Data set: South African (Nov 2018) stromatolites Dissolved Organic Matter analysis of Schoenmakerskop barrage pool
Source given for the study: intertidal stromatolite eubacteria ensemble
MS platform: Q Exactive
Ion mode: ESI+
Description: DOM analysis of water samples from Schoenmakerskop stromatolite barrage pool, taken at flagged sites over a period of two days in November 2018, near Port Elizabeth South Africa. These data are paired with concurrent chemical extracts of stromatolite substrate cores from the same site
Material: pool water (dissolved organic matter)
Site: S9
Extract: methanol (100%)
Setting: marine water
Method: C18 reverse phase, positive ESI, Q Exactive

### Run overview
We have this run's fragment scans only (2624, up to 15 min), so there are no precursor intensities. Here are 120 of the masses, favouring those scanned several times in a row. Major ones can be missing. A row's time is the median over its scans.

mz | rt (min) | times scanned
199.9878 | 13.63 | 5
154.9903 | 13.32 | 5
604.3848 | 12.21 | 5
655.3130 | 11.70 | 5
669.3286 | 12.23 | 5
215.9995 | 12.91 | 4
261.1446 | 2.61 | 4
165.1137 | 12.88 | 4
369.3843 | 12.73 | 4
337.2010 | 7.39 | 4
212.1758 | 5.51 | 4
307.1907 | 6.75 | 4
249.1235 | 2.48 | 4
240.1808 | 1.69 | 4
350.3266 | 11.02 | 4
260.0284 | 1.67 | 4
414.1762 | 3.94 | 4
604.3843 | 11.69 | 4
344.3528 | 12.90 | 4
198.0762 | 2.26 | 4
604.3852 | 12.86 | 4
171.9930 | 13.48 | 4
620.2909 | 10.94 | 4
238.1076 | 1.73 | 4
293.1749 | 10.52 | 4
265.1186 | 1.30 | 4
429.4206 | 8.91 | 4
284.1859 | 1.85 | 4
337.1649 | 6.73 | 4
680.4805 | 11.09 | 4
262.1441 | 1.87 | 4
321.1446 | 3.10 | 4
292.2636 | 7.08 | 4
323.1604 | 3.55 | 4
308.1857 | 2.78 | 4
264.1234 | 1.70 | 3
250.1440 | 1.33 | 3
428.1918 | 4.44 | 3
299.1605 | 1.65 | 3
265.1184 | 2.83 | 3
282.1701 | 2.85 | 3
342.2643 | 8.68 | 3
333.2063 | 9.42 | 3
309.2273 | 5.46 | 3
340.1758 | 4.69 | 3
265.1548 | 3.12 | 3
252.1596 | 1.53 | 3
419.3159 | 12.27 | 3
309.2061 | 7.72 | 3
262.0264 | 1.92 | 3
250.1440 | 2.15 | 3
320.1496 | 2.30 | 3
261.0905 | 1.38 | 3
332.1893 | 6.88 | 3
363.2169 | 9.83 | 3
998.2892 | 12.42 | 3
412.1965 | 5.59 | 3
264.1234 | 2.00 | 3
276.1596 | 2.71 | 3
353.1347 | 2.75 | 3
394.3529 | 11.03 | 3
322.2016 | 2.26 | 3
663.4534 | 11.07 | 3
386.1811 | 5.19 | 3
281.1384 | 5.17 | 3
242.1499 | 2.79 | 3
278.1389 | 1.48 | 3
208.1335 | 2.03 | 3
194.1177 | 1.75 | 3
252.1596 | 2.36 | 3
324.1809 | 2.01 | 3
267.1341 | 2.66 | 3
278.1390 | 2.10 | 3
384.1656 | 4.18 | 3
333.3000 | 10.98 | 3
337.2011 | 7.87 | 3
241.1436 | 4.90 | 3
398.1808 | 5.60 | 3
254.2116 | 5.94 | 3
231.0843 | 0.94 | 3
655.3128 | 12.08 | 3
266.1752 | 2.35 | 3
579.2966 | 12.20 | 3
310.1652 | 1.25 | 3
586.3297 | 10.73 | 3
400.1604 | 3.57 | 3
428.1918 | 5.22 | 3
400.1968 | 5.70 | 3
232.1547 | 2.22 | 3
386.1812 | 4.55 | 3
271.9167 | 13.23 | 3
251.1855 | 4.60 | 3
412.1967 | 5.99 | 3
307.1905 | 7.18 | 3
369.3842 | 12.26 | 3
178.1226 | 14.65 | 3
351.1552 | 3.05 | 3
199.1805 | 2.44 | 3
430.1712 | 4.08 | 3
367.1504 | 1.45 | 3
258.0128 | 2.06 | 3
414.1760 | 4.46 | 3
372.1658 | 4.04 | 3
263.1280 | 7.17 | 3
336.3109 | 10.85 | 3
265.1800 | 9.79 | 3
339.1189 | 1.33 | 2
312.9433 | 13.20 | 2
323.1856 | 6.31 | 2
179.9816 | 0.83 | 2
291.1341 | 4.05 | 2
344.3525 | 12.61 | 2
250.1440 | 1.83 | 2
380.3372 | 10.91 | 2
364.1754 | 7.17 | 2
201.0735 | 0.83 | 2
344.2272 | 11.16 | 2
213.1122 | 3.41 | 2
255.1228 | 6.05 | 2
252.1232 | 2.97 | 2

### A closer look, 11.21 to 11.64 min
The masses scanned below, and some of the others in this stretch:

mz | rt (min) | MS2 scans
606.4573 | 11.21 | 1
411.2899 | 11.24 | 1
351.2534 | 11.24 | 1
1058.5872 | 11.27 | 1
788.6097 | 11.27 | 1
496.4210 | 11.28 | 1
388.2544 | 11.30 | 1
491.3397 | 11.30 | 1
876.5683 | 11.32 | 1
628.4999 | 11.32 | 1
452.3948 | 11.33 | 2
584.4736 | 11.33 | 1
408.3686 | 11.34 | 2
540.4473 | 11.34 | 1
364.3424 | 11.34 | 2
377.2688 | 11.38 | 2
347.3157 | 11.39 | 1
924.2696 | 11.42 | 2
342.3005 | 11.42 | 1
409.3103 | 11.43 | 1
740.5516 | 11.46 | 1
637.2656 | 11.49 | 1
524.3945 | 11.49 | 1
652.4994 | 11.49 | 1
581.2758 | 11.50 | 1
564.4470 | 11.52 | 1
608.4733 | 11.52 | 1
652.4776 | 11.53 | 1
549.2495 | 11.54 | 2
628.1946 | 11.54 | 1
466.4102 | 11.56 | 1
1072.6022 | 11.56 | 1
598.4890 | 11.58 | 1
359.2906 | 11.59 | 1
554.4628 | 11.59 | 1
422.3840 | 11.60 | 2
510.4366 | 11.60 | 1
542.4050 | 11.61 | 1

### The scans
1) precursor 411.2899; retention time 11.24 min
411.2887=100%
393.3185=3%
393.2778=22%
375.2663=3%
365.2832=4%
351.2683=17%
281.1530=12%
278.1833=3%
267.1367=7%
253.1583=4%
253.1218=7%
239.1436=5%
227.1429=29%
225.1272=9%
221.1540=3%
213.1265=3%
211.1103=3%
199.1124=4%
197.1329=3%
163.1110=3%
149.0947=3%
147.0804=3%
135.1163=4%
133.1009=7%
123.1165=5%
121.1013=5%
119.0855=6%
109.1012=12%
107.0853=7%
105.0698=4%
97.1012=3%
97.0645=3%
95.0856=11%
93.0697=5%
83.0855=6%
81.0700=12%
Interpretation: The ion is C27H39O3+.
Peak formulas, by exact mass: 81.0700 C6H9+; 83.0855 C6H11+; 93.0697 C7H9+; 95.0856 C7H11+; 97.0645 C6H9O+; 97.1012 C7H13+; 105.0698 C8H9+; 107.0853 C8H11+; 109.1012 C8H13+; 119.0855 C9H11+; 121.1013 C9H13+; 123.1165 C9H15+; 133.1009 C10H13+; 135.1163 C10H15+; 147.0804 C10H11O+; 163.1110 C11H15O+; 197.1329 C15H17+; 199.1124 C14H15O+; 213.1265 C15H17O+; 221.1540 C14H21O2+; 225.1272 C16H17O+; 227.1429 C16H19O+; 239.1436 C17H19O+; 253.1218 C17H17O2+; 253.1583 C18H21O+; 281.1530 C19H21O2+; 351.2683 C25H35O+ (loss of C2H4O2); 365.2832 C26H37O+ (loss of CH2O2); 393.2778 C27H37O2+ (loss of H2O); 411.2887 C27H39O3+ (precursor)

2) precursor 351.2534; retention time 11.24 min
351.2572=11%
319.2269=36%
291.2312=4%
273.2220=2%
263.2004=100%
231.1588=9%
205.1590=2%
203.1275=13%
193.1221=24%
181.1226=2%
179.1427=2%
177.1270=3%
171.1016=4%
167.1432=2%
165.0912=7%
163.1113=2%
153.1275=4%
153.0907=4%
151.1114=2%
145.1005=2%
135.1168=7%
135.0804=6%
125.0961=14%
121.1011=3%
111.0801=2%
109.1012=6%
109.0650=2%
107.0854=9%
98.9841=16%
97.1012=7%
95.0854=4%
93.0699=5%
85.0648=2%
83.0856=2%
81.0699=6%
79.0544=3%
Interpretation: Ion C21H35O4+, likely [M+H]+ of C21H34O4; structure open.
Peak formulas, by exact mass: 81.0699 C6H9+; 93.0699 C7H9+; 97.1012 C7H13+; 107.0854 C8H11+; 109.1012 C8H13+; 125.0961 C8H13O+; 135.0804 C9H11O+; 135.1168 C10H15+; 153.0907 C9H13O2+; 165.0912 C10H13O2+; 171.1016 C9H15O3+; 193.1221 C12H17O2+; 203.1275 C10H19O4+; 231.1588 C12H23O4+; 263.2004 C17H27O2+ (loss of C4H8O2); 319.2269 C20H31O3+ (loss of CH4O)

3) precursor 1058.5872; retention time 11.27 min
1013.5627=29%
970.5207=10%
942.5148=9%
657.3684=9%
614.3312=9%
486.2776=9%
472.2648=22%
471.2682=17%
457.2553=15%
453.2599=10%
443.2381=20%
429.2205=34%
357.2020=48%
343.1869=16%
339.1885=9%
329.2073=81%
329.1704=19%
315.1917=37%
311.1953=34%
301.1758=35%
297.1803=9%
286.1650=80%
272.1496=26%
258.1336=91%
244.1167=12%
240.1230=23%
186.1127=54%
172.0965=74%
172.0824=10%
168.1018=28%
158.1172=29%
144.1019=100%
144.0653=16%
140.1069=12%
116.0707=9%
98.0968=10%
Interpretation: Ion C49H84N7O18+, likely [M+NH4]+ of C49H80N6O18; structure open. Class: Peptidomimetics.
Peak formulas, by exact mass: 98.0968 C6H12N+; 116.0707 C5H10NO2+; 140.1069 C8H14NO+; 144.0653 C6H10NO3+; 144.1019 C7H14NO2+; 158.1172 C8H16NO2+; 168.1018 C9H14NO2+; 172.0824 C5H10N5O2+; 172.0965 C8H14NO3+; 186.1127 C9H16NO3+; 240.1230 C12H18NO4+; 244.1167 C9H16N4O4+•; 258.1336 C12H20NO5+; 286.1650 C14H24NO5+; 297.1803 C15H25N2O4+; 301.1758 C14H25N2O5+; 329.1704 C15H25N2O6+; 970.5207 C46H76N5O17+ (loss of C3H8N2O); 1013.5627 C48H81N6O17+ (loss of CH3NO)

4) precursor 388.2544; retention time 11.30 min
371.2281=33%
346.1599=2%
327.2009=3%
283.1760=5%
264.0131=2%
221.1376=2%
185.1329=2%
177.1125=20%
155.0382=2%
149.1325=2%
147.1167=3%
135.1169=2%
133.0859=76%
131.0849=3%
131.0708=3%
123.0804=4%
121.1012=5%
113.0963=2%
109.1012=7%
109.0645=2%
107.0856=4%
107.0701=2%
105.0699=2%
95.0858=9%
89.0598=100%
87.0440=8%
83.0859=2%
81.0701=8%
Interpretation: [M+NH4]+ of C16H34O9, probably Octaethylene glycol, OCCOCCOCCOCCOCCOCCOCCOCCO. Class: Organooxygen compounds.
Peak formulas, by exact mass: 81.0701 C6H9+; 87.0440 C4H7O2+; 89.0598 C4H9O2+ from *CCOCCO; 95.0858 C7H11+; 109.1012 C8H13+; 121.1012 C9H13+; 123.0804 C8H11O+; 133.0859 C6H13O3+ from *CCOCCOCCO; 177.1125 C8H17O4+ from *CCOCCOCCOCCO; 283.1760 C12H27O7+ from *OCCOCCOCCOCCOCCOCCO; 371.2281 C16H35O9+ (loss of NH3)
Ranked candidates for C16H34O9 [M+NH4]+: Octaethylene glycol, OCCOCCOCCOCCOCCOCCOCCOCCO (0.89); none of these (0.11)

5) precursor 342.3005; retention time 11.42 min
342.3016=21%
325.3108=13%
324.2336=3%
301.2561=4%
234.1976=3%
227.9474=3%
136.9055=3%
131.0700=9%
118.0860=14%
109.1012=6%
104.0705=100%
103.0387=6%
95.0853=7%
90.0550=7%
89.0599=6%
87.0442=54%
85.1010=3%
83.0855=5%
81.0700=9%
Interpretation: Ion C20H40NO3+, likely [M+H]+ of C20H39NO3; structure open.
Peak formulas, by exact mass: 81.0700 C6H9+; 83.0855 C6H11+; 87.0442 C4H7O2+; 90.0550 C3H8NO2+; 95.0853 C7H11+; 103.0387 C4H7O3+; 104.0705 C4H10NO2+; 109.1012 C8H13+; 118.0860 C5H12NO2+; 131.0700 C6H11O3+; 342.3016 C20H40NO3+ (precursor)

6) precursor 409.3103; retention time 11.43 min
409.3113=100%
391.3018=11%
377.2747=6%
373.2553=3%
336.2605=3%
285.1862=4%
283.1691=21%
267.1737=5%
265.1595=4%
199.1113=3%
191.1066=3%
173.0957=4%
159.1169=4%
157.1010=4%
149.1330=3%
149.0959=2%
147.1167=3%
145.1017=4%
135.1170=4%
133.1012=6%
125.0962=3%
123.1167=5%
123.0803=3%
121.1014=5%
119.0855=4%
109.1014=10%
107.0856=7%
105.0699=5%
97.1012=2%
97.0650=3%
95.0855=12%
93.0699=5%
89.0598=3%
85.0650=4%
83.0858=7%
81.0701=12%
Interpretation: The ion is C28H41O2+. A better scan would help confirm this.
Peak formulas, by exact mass: 81.0701 C6H9+; 83.0858 C6H11+; 85.0650 C5H9O+; 93.0699 C7H9+; 95.0855 C7H11+; 97.0650 C6H9O+; 97.1012 C7H13+; 105.0699 C8H9+; 107.0856 C8H11+; 109.1014 C8H13+; 119.0855 C9H11+; 121.1014 C9H13+; 123.0803 C8H11O+; 123.1167 C9H15+; 125.0962 C8H13O+; 133.1012 C10H13+; 135.1170 C10H15+; 145.1017 C11H13+; 147.1167 C11H15+; 149.0959 C10H13O+; 149.1330 C11H17+; 157.1010 C12H13+; 159.1169 C12H15+; 173.0957 C12H13O+; 191.1066 C12H15O2+; 199.1113 C14H15O+; 265.1595 C19H21O+; 267.1737 C19H23O+; 283.1691 C19H23O2+; 409.3113 C28H41O2+ (precursor)

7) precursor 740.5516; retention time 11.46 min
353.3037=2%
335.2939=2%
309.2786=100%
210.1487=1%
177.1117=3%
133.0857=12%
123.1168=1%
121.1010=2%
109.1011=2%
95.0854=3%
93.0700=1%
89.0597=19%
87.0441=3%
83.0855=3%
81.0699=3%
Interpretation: Ion C38H78NO12+, likely [M+NH4]+ of C38H74O12; structure open.
Peak formulas, by exact mass: 89.0597 C4H9O2+; 133.0857 C6H13O3+; 309.2786 C20H37O2+
Ranked candidates for C38H74O12 [M+NH4]+: CCCCCCCCC=CCCCCCCCC(=O)OCCOCCOCCOCCOCCOCCOCCOCCOCCOCCO (in silico) (0.22); none of these (0.78)

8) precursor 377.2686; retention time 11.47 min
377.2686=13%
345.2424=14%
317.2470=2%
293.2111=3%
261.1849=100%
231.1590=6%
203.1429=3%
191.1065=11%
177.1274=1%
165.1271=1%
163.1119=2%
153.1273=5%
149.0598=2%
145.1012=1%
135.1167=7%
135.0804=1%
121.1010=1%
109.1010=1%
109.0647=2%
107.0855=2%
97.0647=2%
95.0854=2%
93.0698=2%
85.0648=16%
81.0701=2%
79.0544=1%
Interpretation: The ion is C23H37O4+.
Peak formulas, by exact mass: 85.0648 C5H9O+; 135.1167 C10H15+; 153.1273 C10H17O+; 191.1065 C12H15O2+; 231.1590 C12H23O4+; 261.1849 C17H25O2+; 345.2424 C22H33O3+ (loss of CH4O); 377.2686 C23H37O4+ (precursor)

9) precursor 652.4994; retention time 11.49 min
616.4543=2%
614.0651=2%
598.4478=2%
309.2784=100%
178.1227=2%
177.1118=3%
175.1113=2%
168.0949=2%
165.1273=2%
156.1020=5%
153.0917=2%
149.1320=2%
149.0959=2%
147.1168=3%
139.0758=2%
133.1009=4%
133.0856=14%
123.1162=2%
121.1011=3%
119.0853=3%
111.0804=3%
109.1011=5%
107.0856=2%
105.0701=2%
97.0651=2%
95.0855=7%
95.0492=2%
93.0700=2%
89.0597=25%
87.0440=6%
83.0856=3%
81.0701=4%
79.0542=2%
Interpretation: Tentatively CCCCCCCCC=CCCCCCCCC(=O)OCCOCCOCCOCCOCCOCCOCCOCCO or a related isomer (C34H66O10, [M+NH4]+).
Peak formulas, by exact mass: 87.0440 C4H7O2+; 95.0855 C7H11+; 109.1011 C8H13+; 156.1020 C8H14NO2+; 309.2784 C20H37O2+

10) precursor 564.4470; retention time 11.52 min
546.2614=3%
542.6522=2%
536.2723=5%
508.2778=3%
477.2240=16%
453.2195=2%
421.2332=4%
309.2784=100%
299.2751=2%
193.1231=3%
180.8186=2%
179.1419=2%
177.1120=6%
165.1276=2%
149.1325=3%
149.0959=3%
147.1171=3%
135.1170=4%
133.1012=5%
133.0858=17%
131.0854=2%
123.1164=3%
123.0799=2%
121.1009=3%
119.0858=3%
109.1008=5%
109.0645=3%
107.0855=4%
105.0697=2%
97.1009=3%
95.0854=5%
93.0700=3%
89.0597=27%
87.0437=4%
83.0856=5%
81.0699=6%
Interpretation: Tentatively CCCCCCCCC=CCCCCCCCC(=O)OCCOCCOCCOCCOCCOCCO or a related isomer (C30H58O8, [M+NH4]+). Class: Fatty Acyls.
Peak formulas, by exact mass: 81.0699 C6H9+; 83.0856 C6H11+; 95.0854 C7H11+; 107.0855 C8H11+; 109.1008 C8H13+; 133.1012 C10H13+; 309.2784 C20H37O2+

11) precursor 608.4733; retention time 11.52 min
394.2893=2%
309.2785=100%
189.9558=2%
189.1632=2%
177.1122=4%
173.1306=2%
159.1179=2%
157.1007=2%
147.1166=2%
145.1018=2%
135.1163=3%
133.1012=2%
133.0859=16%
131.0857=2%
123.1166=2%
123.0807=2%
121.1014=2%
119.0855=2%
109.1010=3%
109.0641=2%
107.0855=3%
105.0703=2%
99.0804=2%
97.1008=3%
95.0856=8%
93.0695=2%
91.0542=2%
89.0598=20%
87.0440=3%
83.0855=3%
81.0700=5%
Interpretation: Ion C32H66NO9+, likely [M+NH4]+ of C32H62O9; structure open. Class: Fatty Acyls.
Peak formulas, by exact mass: 81.0700 C6H9+; 95.0856 C7H11+; 309.2785 C20H37O2+
Ranked candidates for C32H62O9 [M+NH4]+: CCCCCCCCC=CCCCCCCCC(=O)OCCOCCOCCOCCOCCOCCOCCO (in silico) (0.21); none of these (0.79)

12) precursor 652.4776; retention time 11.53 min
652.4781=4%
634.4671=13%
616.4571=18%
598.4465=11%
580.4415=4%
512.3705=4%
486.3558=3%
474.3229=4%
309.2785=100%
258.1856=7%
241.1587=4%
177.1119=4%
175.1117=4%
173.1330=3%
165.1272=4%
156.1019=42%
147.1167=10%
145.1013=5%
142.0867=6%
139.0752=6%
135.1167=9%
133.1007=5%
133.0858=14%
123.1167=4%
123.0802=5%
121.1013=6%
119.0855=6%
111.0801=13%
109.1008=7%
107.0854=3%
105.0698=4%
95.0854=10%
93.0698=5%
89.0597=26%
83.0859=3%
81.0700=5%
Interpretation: The ion is C37H66NO8+.
Peak formulas, by exact mass: 81.0700 C6H9+; 93.0698 C7H9+; 95.0854 C7H11+; 105.0698 C8H9+; 109.1008 C8H13+; 111.0801 C7H11O+; 119.0855 C9H11+; 121.1013 C9H13+; 123.0802 C8H11O+; 133.1007 C10H13+; 135.1167 C10H15+; 139.0752 C8H11O2+; 142.0867 C7H12NO2+; 145.1013 C11H13+; 147.1167 C11H15+; 156.1019 C8H14NO2+; 175.1117 C12H15O+; 241.1587 C17H21O+; 258.1856 C17H24NO+; 309.2785 C20H37O2+; 598.4465 C37H60NO5+ (loss of 3 H2O); 616.4571 C37H62NO6+ (loss of 2 H2O); 634.4671 C37H64NO7+ (loss of H2O); 652.4781 C37H66NO8+ (precursor)

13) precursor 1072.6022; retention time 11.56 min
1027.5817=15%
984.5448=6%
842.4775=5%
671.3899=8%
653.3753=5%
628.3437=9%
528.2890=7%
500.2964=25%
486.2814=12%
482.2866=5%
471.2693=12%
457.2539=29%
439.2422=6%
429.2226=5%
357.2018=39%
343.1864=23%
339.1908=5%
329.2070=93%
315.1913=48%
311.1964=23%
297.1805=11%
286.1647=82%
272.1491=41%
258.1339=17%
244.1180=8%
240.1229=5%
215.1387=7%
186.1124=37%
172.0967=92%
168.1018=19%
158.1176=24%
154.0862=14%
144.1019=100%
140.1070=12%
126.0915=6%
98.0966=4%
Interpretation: Ion C50H86N7O18+, likely [M+NH4]+ of C50H82N6O18; structure open. Class: Peptidomimetics.
Peak formulas, by exact mass: 98.0966 C6H12N+; 126.0915 C7H12NO+; 140.1070 C8H14NO+; 144.1019 C7H14NO2+; 154.0862 C8H12NO2+; 158.1176 C8H16NO2+; 168.1018 C9H14NO2+; 172.0967 C8H14NO3+; 186.1124 C9H16NO3+; 215.1387 C10H19N2O3+; 240.1229 C12H18NO4+; 244.1180 C11H18NO5+; 272.1491 C13H22NO5+; 286.1647 C14H24NO5+; 297.1805 C15H25N2O4+; 311.1964 C16H27N2O4+; 315.1913 C15H27N2O5+; 329.2070 C16H29N2O5+; 339.1908 C17H27N2O5+; 357.2018 C17H29N2O6+; 671.3899 C37H55N2O9+; 842.4775 C40H68N5O14+; 1027.5817 C49H83N6O17+ (loss of CH3NO)

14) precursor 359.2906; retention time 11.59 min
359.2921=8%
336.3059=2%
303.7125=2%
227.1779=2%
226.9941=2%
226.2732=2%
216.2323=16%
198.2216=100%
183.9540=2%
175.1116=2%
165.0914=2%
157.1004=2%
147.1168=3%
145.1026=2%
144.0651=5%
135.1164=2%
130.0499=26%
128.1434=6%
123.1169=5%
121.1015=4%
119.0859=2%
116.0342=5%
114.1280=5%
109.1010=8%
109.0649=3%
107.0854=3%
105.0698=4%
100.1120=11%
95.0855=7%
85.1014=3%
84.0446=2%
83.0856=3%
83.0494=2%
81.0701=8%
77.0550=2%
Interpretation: Ion formula probably C19H39N2O4+.
Peak formulas, by exact mass: 81.0701 C6H9+; 95.0855 C7H11+; 100.1120 C6H14N+; 109.1010 C8H13+; 114.1280 C7H16N+; 116.0342 C4H6NO3+; 121.1015 C9H13+; 123.1169 C9H15+; 128.1434 C8H18N+; 130.0499 C5H8NO3+; 144.0651 C6H10NO3+; 198.2216 C13H28N+; 216.2323 C13H30NO+; 359.2921 C19H39N2O4+ (precursor)
Ranked candidates for C19H38N2O4 [M+H]+: butyl-[7-[butyl(carboxy)amino]-3-ethylheptyl]carbamic acid, CCCCN(CCCCC(CC)CCN(CCCC)C(=O)O)C(=O)O (0.18); none of these (0.82)

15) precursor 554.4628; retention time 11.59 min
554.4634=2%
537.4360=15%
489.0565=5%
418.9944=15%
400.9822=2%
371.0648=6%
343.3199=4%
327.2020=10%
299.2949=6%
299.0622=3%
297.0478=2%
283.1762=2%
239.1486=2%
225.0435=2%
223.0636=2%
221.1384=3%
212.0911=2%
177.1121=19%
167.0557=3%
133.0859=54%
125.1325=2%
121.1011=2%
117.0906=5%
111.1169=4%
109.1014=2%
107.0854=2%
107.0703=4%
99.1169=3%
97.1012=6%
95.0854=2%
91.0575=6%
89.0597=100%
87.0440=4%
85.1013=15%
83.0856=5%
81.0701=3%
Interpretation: Ion C29H64NO8+, likely [M+NH4]+ of C29H60O8; structure open. Class: Organooxygen compounds.
Peak formulas, by exact mass: 83.0856 C6H11+; 85.1013 C6H13+; 97.1012 C7H13+; 111.1169 C8H15+; 117.0906 C6H13O2+; 299.2949 C19H39O2+; 327.2020 C14H31O8+; 537.4360 C29H61O8+ (loss of NH3); 554.4634 C29H64NO8+ (precursor)
Ranked candidates for C29H60O8 [M+NH4]+: CCCCCCCCCCCCCCCOCCOCCOCCOCCOCCOCCOCCO (0.48); none of these (0.52)

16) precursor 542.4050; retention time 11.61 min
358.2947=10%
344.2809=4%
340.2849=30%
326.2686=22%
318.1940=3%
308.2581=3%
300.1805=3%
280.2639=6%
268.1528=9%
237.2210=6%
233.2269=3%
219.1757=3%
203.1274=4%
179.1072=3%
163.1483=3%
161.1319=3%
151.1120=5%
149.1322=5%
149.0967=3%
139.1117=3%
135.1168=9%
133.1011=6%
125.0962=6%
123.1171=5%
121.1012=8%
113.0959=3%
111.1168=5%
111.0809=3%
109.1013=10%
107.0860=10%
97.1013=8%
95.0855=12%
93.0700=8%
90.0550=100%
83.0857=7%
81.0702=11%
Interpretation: Ion formula probably C30H56NO7+.
Peak formulas, by exact mass: 81.0702 C6H9+; 83.0857 C6H11+; 90.0550 C3H8NO2+; 93.0700 C7H9+; 95.0855 C7H11+; 97.1013 C7H13+; 107.0860 C8H11+; 109.1013 C8H13+; 111.1168 C8H15+; 121.1012 C9H13+; 123.1171 C9H15+; 125.0962 C8H13O+; 133.1011 C10H13+; 135.1168 C10H15+; 149.1322 C11H17+; 151.1120 C10H15O+; 203.1274 C10H19O4+; 237.2210 C16H29O+; 280.2639 C18H34NO+; 326.2686 C19H36NO3+; 340.2849 C20H38NO3+; 358.2947 C20H40NO4+

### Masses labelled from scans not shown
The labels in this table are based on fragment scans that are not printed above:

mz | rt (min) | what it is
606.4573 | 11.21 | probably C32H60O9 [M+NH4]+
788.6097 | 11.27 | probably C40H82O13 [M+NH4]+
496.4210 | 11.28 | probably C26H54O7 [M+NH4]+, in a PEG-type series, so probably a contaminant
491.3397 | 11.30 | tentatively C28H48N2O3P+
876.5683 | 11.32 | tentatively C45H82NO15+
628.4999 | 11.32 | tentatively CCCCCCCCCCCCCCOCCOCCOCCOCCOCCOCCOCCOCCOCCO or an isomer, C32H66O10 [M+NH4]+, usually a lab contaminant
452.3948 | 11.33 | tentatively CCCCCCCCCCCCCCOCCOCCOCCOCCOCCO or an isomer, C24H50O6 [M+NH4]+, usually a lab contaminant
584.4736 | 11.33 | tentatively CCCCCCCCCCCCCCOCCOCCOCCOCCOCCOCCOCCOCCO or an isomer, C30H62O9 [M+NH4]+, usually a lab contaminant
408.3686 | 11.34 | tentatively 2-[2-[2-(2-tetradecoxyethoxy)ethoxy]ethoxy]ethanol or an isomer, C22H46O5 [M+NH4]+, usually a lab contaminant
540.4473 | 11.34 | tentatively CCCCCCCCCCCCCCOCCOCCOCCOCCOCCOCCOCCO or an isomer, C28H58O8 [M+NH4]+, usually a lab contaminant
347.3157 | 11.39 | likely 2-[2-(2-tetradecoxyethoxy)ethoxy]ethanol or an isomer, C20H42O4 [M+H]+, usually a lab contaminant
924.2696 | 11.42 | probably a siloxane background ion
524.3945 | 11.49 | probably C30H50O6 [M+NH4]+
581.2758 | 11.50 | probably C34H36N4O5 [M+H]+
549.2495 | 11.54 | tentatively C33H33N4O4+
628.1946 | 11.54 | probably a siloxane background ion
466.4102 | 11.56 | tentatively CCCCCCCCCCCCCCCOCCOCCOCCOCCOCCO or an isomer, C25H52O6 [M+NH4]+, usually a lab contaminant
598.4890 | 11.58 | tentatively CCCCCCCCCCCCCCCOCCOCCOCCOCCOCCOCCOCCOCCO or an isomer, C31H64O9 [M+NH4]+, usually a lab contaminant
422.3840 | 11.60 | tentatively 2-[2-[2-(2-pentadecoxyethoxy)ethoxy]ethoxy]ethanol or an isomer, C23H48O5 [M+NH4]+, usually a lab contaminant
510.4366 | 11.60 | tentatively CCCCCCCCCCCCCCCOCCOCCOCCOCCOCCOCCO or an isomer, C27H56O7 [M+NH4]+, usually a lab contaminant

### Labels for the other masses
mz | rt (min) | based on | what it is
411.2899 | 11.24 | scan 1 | C27H39O3+
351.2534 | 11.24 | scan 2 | probably C21H34O4 [M+H]+
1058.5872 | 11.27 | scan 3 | probably C49H80N6O18 [M+NH4]+
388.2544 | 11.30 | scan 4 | likely Octaethylene glycol, C16H34O9 [M+NH4]+, usually a lab contaminant
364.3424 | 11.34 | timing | probably [M+NH4]+ of the molecule that gives 347.3157 (likely 2-[2-(2-tetradecoxyethoxy)ethoxy]ethanol or an isomer), usually a lab contaminant
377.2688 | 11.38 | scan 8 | C23H37O4+
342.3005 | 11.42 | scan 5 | probably C20H39NO3 [M+H]+
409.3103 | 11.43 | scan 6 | probably C28H41O2+
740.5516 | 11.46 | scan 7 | probably C38H74O12 [M+NH4]+
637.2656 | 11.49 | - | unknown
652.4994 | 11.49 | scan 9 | tentatively CCCCCCCCC=CCCCCCCCC(=O)OCCOCCOCCOCCOCCOCCOCCOCCO or an isomer, C34H66O10 [M+NH4]+, usually a lab contaminant
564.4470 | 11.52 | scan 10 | tentatively CCCCCCCCC=CCCCCCCCC(=O)OCCOCCOCCOCCOCCOCCO or an isomer, C30H58O8 [M+NH4]+, usually a lab contaminant
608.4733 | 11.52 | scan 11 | probably C32H62O9 [M+NH4]+
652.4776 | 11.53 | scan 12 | C37H66NO8+
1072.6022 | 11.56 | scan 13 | probably C50H82N6O18 [M+NH4]+
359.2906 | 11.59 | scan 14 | tentatively C19H39N2O4+
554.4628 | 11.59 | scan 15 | probably C29H60O8 [M+NH4]+, in a PEG-type series, so probably a contaminant
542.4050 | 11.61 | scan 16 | tentatively C30H56NO7+

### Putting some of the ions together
- At 11.39 min, 2 masses probably come from one molecule, likely 2-[2-(2-tetradecoxyethoxy)ethoxy]ethanol or an isomer (C20H42O4), usually a lab contaminant: 347.3157 [M+H]+ and 364.3424 [M+NH4]+.